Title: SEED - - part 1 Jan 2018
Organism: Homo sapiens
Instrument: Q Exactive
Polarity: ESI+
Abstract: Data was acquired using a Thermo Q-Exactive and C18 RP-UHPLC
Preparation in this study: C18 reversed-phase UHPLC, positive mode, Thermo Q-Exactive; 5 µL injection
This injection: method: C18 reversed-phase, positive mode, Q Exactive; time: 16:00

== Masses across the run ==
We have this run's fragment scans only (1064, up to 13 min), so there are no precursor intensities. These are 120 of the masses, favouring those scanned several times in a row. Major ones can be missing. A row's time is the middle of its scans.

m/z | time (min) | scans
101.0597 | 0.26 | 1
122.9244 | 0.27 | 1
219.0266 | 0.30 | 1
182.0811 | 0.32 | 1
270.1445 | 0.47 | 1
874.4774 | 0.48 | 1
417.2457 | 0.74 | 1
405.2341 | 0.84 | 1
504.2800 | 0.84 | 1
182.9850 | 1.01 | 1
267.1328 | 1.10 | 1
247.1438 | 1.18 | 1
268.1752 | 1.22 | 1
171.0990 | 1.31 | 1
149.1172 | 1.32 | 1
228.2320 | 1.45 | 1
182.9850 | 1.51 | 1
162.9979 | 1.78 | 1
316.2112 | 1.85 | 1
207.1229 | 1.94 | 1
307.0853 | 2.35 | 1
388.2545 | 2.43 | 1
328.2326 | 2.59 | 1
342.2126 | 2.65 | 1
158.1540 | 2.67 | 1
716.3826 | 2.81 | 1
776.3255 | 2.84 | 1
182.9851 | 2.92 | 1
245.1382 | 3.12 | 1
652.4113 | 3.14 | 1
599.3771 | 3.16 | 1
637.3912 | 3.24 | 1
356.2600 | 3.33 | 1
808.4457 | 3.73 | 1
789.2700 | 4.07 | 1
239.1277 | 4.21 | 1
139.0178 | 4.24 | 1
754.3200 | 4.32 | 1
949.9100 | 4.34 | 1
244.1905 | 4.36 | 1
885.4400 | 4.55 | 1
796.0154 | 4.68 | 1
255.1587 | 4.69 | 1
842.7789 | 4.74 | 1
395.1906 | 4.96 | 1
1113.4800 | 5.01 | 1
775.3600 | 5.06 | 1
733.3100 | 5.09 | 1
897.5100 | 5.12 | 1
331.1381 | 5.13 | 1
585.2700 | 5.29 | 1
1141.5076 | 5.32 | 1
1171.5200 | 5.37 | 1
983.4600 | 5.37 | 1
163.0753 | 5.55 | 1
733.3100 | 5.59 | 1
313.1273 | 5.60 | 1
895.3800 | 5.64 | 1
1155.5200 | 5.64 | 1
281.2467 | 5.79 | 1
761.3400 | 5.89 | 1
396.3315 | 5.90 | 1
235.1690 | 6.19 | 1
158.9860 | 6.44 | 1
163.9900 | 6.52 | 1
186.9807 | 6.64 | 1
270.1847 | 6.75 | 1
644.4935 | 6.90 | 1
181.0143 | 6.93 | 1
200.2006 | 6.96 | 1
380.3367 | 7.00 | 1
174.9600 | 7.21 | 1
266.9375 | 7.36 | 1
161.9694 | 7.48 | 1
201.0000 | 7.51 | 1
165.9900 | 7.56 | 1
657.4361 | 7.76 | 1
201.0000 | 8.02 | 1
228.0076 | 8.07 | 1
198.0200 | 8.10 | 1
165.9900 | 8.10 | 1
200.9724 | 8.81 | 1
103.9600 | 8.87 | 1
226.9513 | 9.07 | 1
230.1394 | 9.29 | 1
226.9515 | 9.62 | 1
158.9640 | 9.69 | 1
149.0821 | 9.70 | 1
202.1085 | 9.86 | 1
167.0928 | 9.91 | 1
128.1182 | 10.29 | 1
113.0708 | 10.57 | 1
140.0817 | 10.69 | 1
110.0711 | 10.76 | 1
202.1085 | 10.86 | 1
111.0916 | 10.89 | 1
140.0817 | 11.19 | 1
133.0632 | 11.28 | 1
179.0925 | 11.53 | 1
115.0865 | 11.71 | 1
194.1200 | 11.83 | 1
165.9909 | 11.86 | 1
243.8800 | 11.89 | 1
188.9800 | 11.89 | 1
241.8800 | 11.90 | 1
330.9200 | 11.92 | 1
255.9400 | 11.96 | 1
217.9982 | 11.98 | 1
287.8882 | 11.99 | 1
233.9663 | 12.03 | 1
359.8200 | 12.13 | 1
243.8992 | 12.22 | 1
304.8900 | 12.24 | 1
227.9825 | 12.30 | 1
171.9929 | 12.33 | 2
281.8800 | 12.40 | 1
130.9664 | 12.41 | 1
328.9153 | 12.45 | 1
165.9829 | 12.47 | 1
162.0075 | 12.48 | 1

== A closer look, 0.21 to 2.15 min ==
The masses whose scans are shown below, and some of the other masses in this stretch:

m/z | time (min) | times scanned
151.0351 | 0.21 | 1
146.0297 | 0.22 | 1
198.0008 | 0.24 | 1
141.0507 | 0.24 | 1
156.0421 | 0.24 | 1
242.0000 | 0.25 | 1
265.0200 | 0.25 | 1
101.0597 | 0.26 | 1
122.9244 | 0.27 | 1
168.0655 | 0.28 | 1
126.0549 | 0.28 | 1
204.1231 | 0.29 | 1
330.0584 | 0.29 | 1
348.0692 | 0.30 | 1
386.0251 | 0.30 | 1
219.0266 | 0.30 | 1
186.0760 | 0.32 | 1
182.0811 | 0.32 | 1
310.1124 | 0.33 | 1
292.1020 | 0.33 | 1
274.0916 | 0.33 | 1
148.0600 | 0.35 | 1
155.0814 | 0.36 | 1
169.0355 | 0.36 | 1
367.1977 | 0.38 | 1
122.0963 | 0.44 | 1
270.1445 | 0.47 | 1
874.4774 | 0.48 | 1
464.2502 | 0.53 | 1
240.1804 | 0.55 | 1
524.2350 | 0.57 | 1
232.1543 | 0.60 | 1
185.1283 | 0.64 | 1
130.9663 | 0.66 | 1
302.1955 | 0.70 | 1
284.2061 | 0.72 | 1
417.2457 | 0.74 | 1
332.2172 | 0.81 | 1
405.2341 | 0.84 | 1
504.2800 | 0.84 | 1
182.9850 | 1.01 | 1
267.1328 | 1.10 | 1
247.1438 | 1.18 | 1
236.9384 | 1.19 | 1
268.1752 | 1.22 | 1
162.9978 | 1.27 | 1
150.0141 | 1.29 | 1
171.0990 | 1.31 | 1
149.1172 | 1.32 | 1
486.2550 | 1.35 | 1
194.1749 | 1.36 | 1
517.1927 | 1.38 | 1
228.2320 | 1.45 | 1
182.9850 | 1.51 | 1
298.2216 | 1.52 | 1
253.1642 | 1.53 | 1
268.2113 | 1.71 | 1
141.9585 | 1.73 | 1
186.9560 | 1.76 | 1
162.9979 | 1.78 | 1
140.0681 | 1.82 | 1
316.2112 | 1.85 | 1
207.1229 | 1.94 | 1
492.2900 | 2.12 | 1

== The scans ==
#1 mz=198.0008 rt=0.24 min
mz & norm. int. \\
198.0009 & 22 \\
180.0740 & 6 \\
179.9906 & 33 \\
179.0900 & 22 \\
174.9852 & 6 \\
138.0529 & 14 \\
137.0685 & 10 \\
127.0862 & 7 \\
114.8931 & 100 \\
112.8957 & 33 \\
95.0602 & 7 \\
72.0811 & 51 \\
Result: Precursor loses H2O to 179.9906. No formula scored well. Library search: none.

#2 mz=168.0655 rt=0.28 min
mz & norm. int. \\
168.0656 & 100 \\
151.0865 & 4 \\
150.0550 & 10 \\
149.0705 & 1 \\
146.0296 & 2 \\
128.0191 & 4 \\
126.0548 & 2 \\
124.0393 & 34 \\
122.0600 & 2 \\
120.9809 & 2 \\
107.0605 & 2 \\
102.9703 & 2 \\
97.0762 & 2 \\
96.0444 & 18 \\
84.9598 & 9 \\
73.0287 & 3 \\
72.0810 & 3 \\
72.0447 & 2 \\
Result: The ion is C8H10NO3+. Confidence 0.90.
Peaks: 72.0447 C3H6NO+ loss of C5H4O2; 73.0287 C3H5O2+ loss of C5H5NO; 96.0444 C5H6NO+ loss of C3H4O2; 122.0600 C7H8NO+ loss of CH2O2; 124.0393 C6H6NO2+ loss of C2H4O; 126.0548 C6H8NO2+ loss of C2H2O; 150.0550 C8H8NO2+ loss of H2O; 168.0656 precursor

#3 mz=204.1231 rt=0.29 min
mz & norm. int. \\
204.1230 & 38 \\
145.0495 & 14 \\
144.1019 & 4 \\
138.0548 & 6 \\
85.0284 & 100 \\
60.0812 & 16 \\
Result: C9H18NO4, seen as [M]+. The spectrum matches Acetylcarnitine, CC(=O)OC(CC(=O)O)C[N+](C)(C)C (MSI level 2). In shorthand, CAR 2:0.
Peaks: 60.0812 C3H10N+ protonated trimethylamine; 85.0284 C4H5O2+ acylcarnitine marker; 144.1019 C7H14NO2+ loss of C2H4O2; 145.0495 C6H9O4+ (piece *CC(CC(=O)O)OC(C)=O); 204.1230 precursor

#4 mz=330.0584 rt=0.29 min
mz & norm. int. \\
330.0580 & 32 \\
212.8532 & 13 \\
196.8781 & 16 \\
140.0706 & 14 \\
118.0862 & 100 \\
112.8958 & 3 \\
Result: The ion is C11H17KNO8+. Another ion of the same compound would help confirm this. Confidence 0.94.
Peaks: 118.0862 C5H12NO2+; 140.0706 C7H10NO2+; 330.0580 precursor

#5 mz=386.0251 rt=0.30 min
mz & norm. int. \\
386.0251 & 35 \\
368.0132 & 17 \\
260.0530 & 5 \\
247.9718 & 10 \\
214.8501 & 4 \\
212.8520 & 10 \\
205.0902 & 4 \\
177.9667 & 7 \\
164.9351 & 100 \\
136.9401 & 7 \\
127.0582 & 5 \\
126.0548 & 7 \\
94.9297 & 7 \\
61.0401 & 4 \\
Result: Likely inorganic or metal-containing ion. Confidence 0.80.

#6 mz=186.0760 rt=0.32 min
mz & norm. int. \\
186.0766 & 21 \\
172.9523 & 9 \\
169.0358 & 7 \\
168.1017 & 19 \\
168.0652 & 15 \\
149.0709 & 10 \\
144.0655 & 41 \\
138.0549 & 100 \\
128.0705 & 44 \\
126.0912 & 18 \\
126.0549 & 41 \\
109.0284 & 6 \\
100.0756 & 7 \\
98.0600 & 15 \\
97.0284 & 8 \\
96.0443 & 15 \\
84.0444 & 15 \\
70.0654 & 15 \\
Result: The ion is C8H12NO4+. Confidence 1.00.
Peaks: 70.0654 C4H8N+; 84.0444 C4H6NO+; 96.0443 C5H6NO+ loss of C3H6O3; 97.0284 C5H5O2+ loss of C3H7NO2; 98.0600 C5H8NO+ loss of C3H4O3; 100.0756 C5H10NO+ loss of C3H2O3; 109.0284 C6H5O2+ loss of C2H7NO2; 126.0549 C6H8NO2+ loss of C2H4O2; 128.0705 C6H10NO2+ loss of C2H2O2; 138.0549 C7H8NO2+ loss of CH4O2; 144.0655 C6H10NO3+ loss of C2H2O; 168.0652 C8H10NO3+ loss of H2O; 186.0766 precursor

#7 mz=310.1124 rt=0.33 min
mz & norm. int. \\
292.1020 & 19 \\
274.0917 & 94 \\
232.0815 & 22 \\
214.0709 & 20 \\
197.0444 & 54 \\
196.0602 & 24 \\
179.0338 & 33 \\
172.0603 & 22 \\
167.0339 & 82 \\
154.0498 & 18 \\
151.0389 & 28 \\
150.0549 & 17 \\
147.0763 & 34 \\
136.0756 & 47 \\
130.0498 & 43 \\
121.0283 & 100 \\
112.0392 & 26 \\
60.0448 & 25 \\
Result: Tentatively N-acetylneuraminate, CC(=O)NC1C(O)CC(O)(C(=O)O)OC1C(O)C(O)CO (C11H19NO9, [M+H]+). Confidence 0.66.
Peaks: 60.0448 C2H6NO+; 112.0392 C5H6NO2+; 121.0283 C7H5O2+; 130.0498 C5H8NO3+; 136.0756 C8H10NO+; 150.0549 C8H8NO2+; 151.0389 C8H7O3+; 154.0498 C7H8NO3+; 167.0339 C8H7O4+; 172.0603 C7H10NO4+; 179.0338 C9H7O4+; 196.0602 C9H10NO4+; 197.0444 C9H9O5+; 214.0709 C9H12NO5+; 232.0815 C9H14NO6+ loss of C2H6O3; 274.0917 C11H16NO7+ loss of 2 H2O; 292.1020 C11H18NO8+ loss of H2O
Ranked candidates for C11H19NO9 [M+H]+: N-acetylneuraminate, CC(=O)NC1C(O)CC(O)(C(=O)O)OC1C(O)C(O)CO (0.66); Aceneuramic acid, CC(=O)NC(C(O)CC(=O)C(=O)O)C(O)C(O)C(O)CO (0.06); something else (0.28)

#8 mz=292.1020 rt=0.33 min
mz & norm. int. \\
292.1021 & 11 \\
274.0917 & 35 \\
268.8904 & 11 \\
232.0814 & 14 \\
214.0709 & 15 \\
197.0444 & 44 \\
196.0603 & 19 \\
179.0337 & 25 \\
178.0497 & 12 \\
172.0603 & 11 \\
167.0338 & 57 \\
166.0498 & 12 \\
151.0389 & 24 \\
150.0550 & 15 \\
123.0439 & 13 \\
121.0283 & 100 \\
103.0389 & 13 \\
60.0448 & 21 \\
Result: Appears at about the same time as scan 7, and together they fit one molecule, C11H19NO9, as [M+H]+ there and [M+H-H2O]+ here. The ion is then C11H18NO8+.
Peaks: 60.0448 C2H6NO+; 103.0389 C4H7O3+; 121.0283 C7H5O2+; 123.0439 C7H7O2+; 150.0550 C8H8NO2+; 151.0389 C8H7O3+; 166.0498 C8H8NO3+; 167.0338 C8H7O4+; 172.0603 C7H10NO4+; 178.0497 C9H8NO3+; 179.0337 C9H7O4+; 196.0603 C9H10NO4+; 197.0444 C9H9O5+; 214.0709 C9H12NO5+ loss of C2H6O3; 232.0814 C9H14NO6+ loss of C2H4O2; 274.0917 C11H16NO7+ loss of H2O; 292.1021 precursor

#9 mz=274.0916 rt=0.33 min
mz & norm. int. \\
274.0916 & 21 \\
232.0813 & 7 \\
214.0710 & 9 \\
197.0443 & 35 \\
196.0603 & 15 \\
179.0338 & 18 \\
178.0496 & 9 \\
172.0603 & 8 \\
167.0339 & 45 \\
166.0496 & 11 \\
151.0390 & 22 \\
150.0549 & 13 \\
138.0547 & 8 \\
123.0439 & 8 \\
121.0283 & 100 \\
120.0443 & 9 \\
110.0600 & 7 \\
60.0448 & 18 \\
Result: Appears at about the same time as scan 7, and the two masses fit one molecule, C11H19NO9, as [M+H]+ there and [M+H-2H2O]+ here. The ion is then C11H16NO7+.
Peaks: 60.0448 C2H6NO+; 110.0600 C6H8NO+; 120.0443 C7H6NO+; 121.0283 C7H5O2+; 123.0439 C7H7O2+; 138.0547 C7H8NO2+; 150.0549 C8H8NO2+; 151.0390 C8H7O3+; 166.0496 C8H8NO3+; 167.0339 C8H7O4+; 172.0603 C7H10NO4+; 178.0496 C9H8NO3+; 179.0338 C9H7O4+; 196.0603 C9H10NO4+ loss of C2H6O3; 197.0443 C9H9O5+ loss of C2H7NO2; 214.0710 C9H12NO5+ loss of C2H4O2; 232.0813 C9H14NO6+ loss of C2H2O; 274.0916 precursor

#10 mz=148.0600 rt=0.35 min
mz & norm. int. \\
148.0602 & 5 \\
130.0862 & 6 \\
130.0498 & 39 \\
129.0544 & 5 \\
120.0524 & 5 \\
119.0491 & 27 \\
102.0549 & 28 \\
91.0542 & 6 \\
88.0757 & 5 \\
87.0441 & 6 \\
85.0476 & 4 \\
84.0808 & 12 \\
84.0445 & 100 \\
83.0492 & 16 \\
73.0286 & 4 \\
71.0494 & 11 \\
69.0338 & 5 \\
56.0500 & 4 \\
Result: Best structure, with high confidence: glutamic acid, NC(CCC(=O)O)C(=O)O (C5H9NO4, [M+H]+). Confidence 0.92. Class: Carboxylic acids and derivatives.
Peaks: 56.0500 C3H6N+ loss of C2H4O4; 69.0338 C4H5O+ loss of CH5NO3; 71.0494 C4H7O+ loss of CH3NO3; 84.0445 C4H6NO+ loss of CH2O2 + H2O; 87.0441 C4H7O2+ loss of CH3NO2; 102.0549 C4H8NO2+ loss of CH2O2; 130.0498 C5H8NO3+ loss of H2O; 148.0602 precursor
Ranked candidates for C5H9NO4 [M+H]+: glutamic acid, NC(CCC(=O)O)C(=O)O (0.92); something else (0.08)

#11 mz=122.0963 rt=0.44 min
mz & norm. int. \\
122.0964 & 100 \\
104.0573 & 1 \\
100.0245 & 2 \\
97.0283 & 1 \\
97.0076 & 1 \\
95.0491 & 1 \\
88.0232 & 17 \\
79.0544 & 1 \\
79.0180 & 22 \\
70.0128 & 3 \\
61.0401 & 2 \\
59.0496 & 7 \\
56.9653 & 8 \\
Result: Tentative composition C8H12N+. This spectrum alone may not be enough to confirm it.

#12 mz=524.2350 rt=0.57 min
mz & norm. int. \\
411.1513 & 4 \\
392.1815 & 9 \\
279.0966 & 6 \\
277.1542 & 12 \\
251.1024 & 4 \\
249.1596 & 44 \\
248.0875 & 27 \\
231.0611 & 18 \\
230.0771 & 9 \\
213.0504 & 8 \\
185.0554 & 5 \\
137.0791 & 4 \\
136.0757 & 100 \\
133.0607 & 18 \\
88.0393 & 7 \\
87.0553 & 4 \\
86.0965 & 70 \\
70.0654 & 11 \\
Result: Likely formula C23H33N5O9 ([M+H]+, ion C23H34N5O9+). Confidence 0.99.
Peaks: 70.0654 C4H8N+; 86.0965 C5H12N+; 88.0393 C3H6NO2+; 133.0607 C4H9N2O3+; 136.0757 C8H10NO+; 185.0554 C7H9N2O4+; 213.0504 C8H9N2O5+; 230.0771 C8H12N3O5+; 231.0611 C8H11N2O6+; 248.0875 C8H14N3O6+; 249.1596 C14H21N2O2+; 277.1542 C15H21N2O3+; 279.0966 C13H15N2O5+; 392.1815 C19H26N3O6+; 411.1513 C17H23N4O8+

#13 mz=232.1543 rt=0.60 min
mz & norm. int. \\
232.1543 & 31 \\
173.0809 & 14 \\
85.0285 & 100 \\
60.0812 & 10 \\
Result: C11H22NO4, seen as [M]+: CAR 4:0.
Peaks: 60.0812 C3H10N+; 85.0285 C4H5O2+; 173.0809 C8H13O4+ loss of C3H9N; 232.1543 precursor

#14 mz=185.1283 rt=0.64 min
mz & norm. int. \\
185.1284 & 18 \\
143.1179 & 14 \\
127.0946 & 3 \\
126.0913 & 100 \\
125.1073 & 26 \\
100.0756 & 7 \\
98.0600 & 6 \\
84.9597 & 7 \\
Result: The ion is C9H17N2O2+. Confidence 1.00.
Peaks: 98.0600 C5H8NO+ loss of C4H9NO; 100.0756 C5H10NO+ loss of C4H7NO; 125.1073 C7H13N2+ loss of C2H4O2; 126.0913 C7H12NO+ loss of C2H5NO; 143.1179 C7H15N2O+ loss of C2H2O; 185.1284 precursor

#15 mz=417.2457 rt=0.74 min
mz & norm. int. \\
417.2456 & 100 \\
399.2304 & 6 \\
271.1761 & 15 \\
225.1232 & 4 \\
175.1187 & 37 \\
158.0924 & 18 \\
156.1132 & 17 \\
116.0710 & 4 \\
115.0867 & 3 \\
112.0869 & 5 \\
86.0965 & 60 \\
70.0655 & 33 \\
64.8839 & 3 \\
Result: Likely formula C17H32N6O6 ([M+H]+, ion C17H33N6O6+). Confidence 0.97. Class: Polypeptides.
Peaks: 70.0655 C4H8N+; 86.0965 C5H12N+; 112.0869 C5H10N3+; 115.0867 C5H11N2O+; 116.0710 C5H10NO2+; 156.1132 C7H14N3O+; 158.0924 C6H12N3O2+; 175.1187 C6H15N4O2+; 225.1232 C11H17N2O3+; 271.1761 C12H23N4O3+; 417.2456 precursor

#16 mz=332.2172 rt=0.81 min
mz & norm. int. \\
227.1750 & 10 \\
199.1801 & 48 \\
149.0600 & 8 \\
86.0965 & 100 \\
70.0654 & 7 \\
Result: Likely formula C15H29N3O5 ([M+H]+, ion C15H30N3O5+). Confidence 1.00. Class: Polypeptides.
Peaks: 70.0654 C4H8N+; 86.0965 C5H12N+; 149.0600 C9H9O2+; 199.1801 C11H23N2O+; 227.1750 C12H23N2O2+

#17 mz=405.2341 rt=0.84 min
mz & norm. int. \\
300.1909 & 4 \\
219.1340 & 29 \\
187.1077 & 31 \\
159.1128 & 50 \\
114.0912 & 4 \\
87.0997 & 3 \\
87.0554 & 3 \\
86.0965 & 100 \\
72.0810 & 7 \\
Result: Likely formula C17H32N4O7 ([M+H]+, ion C17H33N4O7+). Confidence 1.00. Class: Polypeptides.
Peaks: 72.0810 C4H10N+; 86.0965 C5H12N+; 159.1128 C7H15N2O2+; 187.1077 C8H15N2O3+; 219.1340 C9H19N2O4+
Ranked candidates for C17H32N4O7 [M+H]+: CC(C)CC(NC(=O)C(NC(=O)C(N)CO)C(C)C)C(=O)NC(CO)C(=O)O (0.44); CCC(C)C(NC(=O)C(NC(=O)C(N)CO)C(C)C)C(=O)NC(CO)C(=O)O (in silico) (0.04); something else (0.52)

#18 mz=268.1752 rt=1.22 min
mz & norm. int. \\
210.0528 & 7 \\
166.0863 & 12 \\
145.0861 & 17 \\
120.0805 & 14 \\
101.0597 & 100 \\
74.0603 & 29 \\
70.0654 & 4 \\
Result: The ion is C11H26NO6+. Confidence 1.00.
Peaks: 101.0597 C5H9O2+; 145.0861 C7H13O3+; 166.0863 C9H12NO2+

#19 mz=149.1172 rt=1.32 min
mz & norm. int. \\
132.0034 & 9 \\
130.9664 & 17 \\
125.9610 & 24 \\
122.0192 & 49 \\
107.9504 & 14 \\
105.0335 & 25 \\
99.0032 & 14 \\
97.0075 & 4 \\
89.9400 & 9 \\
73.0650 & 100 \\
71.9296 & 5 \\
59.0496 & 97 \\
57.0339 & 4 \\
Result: Likely formula C7H16O3 ([M+H]+, ion C7H17O3+). Confidence 0.94.
Peaks: 59.0496 C3H7O+ loss of C4H10O2; 73.0650 C4H9O+ loss of C3H8O2

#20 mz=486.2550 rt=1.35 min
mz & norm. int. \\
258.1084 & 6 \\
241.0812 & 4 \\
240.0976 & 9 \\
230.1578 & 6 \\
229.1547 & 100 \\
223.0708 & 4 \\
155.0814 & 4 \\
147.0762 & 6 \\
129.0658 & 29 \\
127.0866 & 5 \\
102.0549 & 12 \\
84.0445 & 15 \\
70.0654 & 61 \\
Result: The ion is C21H36N5O8+. Confidence 1.00.
Peaks: 70.0654 C4H8N+; 84.0445 C4H6NO+; 102.0549 C4H8NO2+; 127.0866 C6H11N2O+; 129.0658 C5H9N2O2+; 147.0762 C5H11N2O3+; 155.0814 C7H11N2O2+; 229.1547 C11H21N2O3+; 240.0976 C10H14N3O4+; 258.1084 C10H16N3O5+

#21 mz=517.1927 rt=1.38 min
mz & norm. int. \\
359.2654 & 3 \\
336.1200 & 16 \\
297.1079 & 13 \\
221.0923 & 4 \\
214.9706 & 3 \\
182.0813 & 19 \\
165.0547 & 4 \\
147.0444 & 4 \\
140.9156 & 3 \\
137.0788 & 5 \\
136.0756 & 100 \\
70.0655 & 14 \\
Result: Likely formula C24H28N4O9 ([M+H]+, ion C24H29N4O9+). Confidence 0.97. Class: Polypeptides.
Peaks: 70.0655 C4H8N+; 136.0756 C8H10NO+; 165.0547 C9H9O3+; 182.0813 C9H12NO3+; 297.1079 C13H17N2O6+; 336.1200 C15H18N3O6+
Ranked candidates for C24H28N4O9 [M+H]+: NC(Cc1ccc(O)cc1)C(=O)NCC(=O)NC(CC(=O)O)C(=O)NC(Cc1ccc(O)cc1)C(=O)O (in silico) (0.18); something else (0.82)

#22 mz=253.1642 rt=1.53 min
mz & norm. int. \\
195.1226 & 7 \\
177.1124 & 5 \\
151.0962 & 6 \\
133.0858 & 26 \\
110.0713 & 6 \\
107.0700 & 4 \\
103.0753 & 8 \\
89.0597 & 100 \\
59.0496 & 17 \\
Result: The ion is C11H25O6+. Confidence 1.00. Class: Organooxygen compounds.
Peaks: 59.0496 C3H7O+; 89.0597 C4H9O2+; 103.0753 C5H11O2+; 107.0700 C4H11O3+; 133.0858 C6H13O3+; 151.0962 C6H15O4+; 177.1124 C8H17O4+ loss of C3H8O2; 195.1226 C8H19O5+ loss of C3H6O

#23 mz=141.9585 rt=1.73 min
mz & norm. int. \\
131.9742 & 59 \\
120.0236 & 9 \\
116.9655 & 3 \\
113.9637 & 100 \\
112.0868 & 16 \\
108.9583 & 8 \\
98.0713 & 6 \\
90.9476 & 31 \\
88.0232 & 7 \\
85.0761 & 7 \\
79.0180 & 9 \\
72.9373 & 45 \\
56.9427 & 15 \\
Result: Likely inorganic or metal-containing ion. Confidence 0.80.

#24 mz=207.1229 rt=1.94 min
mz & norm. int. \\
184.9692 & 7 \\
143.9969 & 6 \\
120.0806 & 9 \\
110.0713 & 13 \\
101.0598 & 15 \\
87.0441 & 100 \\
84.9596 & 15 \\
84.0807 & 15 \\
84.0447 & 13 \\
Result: Low-mass fragments fit 120.0806 C8H10N+, 87.0441 C4H7O2+, 84.0807 C5H10N+, 84.0447 C4H6NO+. No formula scored well. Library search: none.

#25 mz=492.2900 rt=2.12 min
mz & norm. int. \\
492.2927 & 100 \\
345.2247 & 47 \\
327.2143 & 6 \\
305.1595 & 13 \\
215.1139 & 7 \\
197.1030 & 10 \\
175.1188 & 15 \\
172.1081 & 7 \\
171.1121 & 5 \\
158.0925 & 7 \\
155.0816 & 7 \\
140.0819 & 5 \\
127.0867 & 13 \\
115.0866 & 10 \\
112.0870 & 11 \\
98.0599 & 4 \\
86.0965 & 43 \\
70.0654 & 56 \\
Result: Likely formula C23H37N7O5 ([M+H]+, ion C23H38N7O5+). Confidence 0.99. Class: Polypeptides.
Peaks: 70.0654 C4H8N+; 86.0965 C5H12N+; 98.0599 C5H8NO+; 112.0870 C5H10N3+; 115.0866 C5H11N2O+; 127.0867 C6H11N2O+; 140.0819 C6H10N3O+; 155.0816 C7H11N2O2+; 158.0925 C6H12N3O2+; 171.1121 C8H15N2O2+; 172.1081 C7H14N3O2+; 175.1188 C6H15N4O2+; 197.1030 C8H13N4O2+; 215.1139 C8H15N4O3+; 327.2143 C14H27N6O3+; 345.2247 C14H29N6O4+; 492.2927 precursor
Ranked candidates for C23H37N7O5 [M+H]+: CCC(C)C(N)C(=O)NCC(=O)NC(CCCNC(=N)N)C(=O)NC(Cc1ccccc1)C(=O)O (in silico) (0.17); something else (0.83)

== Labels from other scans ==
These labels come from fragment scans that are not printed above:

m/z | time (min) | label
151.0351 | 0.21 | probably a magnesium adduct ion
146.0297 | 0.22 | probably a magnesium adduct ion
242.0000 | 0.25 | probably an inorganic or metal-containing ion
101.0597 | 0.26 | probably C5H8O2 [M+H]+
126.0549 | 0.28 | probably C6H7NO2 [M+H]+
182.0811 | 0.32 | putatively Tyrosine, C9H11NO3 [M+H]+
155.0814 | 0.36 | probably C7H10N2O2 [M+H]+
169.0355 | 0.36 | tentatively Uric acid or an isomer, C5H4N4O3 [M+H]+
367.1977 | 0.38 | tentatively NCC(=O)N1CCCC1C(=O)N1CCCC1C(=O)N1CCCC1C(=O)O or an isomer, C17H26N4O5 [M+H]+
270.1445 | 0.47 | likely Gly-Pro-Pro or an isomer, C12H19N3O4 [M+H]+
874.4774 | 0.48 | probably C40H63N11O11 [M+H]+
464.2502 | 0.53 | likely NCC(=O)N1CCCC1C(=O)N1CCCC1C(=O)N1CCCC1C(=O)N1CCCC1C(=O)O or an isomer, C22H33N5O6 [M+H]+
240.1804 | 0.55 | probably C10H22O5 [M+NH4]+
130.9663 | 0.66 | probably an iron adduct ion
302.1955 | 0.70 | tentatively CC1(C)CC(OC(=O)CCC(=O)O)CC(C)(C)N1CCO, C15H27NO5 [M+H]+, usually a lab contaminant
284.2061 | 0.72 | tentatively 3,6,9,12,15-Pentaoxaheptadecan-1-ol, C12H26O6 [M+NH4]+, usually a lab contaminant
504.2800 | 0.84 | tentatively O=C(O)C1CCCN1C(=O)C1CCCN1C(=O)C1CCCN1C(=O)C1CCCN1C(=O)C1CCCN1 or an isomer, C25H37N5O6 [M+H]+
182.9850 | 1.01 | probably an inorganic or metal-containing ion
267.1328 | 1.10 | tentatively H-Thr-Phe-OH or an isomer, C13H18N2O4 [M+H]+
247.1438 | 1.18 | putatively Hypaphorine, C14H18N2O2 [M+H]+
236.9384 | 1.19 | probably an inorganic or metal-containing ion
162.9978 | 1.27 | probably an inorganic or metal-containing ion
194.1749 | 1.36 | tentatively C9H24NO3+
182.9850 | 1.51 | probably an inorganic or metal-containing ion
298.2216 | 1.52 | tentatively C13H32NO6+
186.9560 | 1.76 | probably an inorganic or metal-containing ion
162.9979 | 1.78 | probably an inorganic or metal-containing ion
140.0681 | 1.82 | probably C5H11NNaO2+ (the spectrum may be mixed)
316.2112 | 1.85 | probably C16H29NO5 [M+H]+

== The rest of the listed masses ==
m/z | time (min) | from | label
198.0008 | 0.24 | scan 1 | unknown
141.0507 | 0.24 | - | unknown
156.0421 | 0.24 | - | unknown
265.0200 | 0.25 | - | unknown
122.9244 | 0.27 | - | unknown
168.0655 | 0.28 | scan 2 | C8H10NO3+
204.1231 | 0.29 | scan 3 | putatively Acetylcarnitine, C9H18NO4 [M]+
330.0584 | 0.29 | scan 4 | probably C11H17KNO8+
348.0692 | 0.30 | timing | probably [M+K]+ of the molecule that gives 310.1124 (tentatively N-acetylneuraminate)
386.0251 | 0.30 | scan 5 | probably an inorganic or metal-containing ion
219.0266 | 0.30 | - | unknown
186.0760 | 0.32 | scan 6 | C8H12NO4+
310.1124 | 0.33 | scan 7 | tentatively N-acetylneuraminate, C11H19NO9 [M+H]+
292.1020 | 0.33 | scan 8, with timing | probably [M+H-H2O]+ of the molecule that gives 310.1124 (tentatively N-acetylneuraminate)
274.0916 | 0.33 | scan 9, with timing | probably [M+H-2H2O]+ of the molecule that gives 310.1124 (tentatively N-acetylneuraminate)
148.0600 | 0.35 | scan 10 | glutamic acid, C5H9NO4 [M+H]+
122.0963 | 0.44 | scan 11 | tentatively C8H12N+
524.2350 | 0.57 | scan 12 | probably C23H33N5O9 [M+H]+
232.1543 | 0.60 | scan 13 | putatively CAR 4:0, C11H22NO4 [M]+
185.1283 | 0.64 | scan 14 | C9H17N2O2+
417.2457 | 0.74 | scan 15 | probably C17H32N6O6 [M+H]+
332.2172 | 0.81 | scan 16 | probably C15H29N3O5 [M+H]+
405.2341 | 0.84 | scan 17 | probably C17H32N4O7 [M+H]+
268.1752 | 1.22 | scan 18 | C11H26NO6+
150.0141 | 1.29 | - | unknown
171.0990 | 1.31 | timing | probably [M+Na]+ of the molecule that gives 149.1172 (C7H16O3)
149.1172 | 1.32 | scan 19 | probably C7H16O3 [M+H]+
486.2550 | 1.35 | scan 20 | C21H36N5O8+
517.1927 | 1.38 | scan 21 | probably C24H28N4O9 [M+H]+
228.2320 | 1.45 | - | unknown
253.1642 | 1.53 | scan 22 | C11H25O6+
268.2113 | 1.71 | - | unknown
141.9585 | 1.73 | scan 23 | probably an inorganic or metal-containing ion
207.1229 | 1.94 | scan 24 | unknown
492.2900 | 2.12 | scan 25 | probably C23H37N7O5 [M+H]+

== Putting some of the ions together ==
- At 0.33 min, 4 masses probably come from one molecule, tentatively N-acetylneuraminate (C11H19NO9): 310.1124 [M+H]+, 348.0692 [M+K]+, 292.1020 [M+H-H2O]+ and 274.0916 [M+H-2H2O]+.
- At 1.32 min, 2 masses probably come from one molecule, C7H16O3: 149.1172 [M+H]+ and 171.0990 [M+Na]+.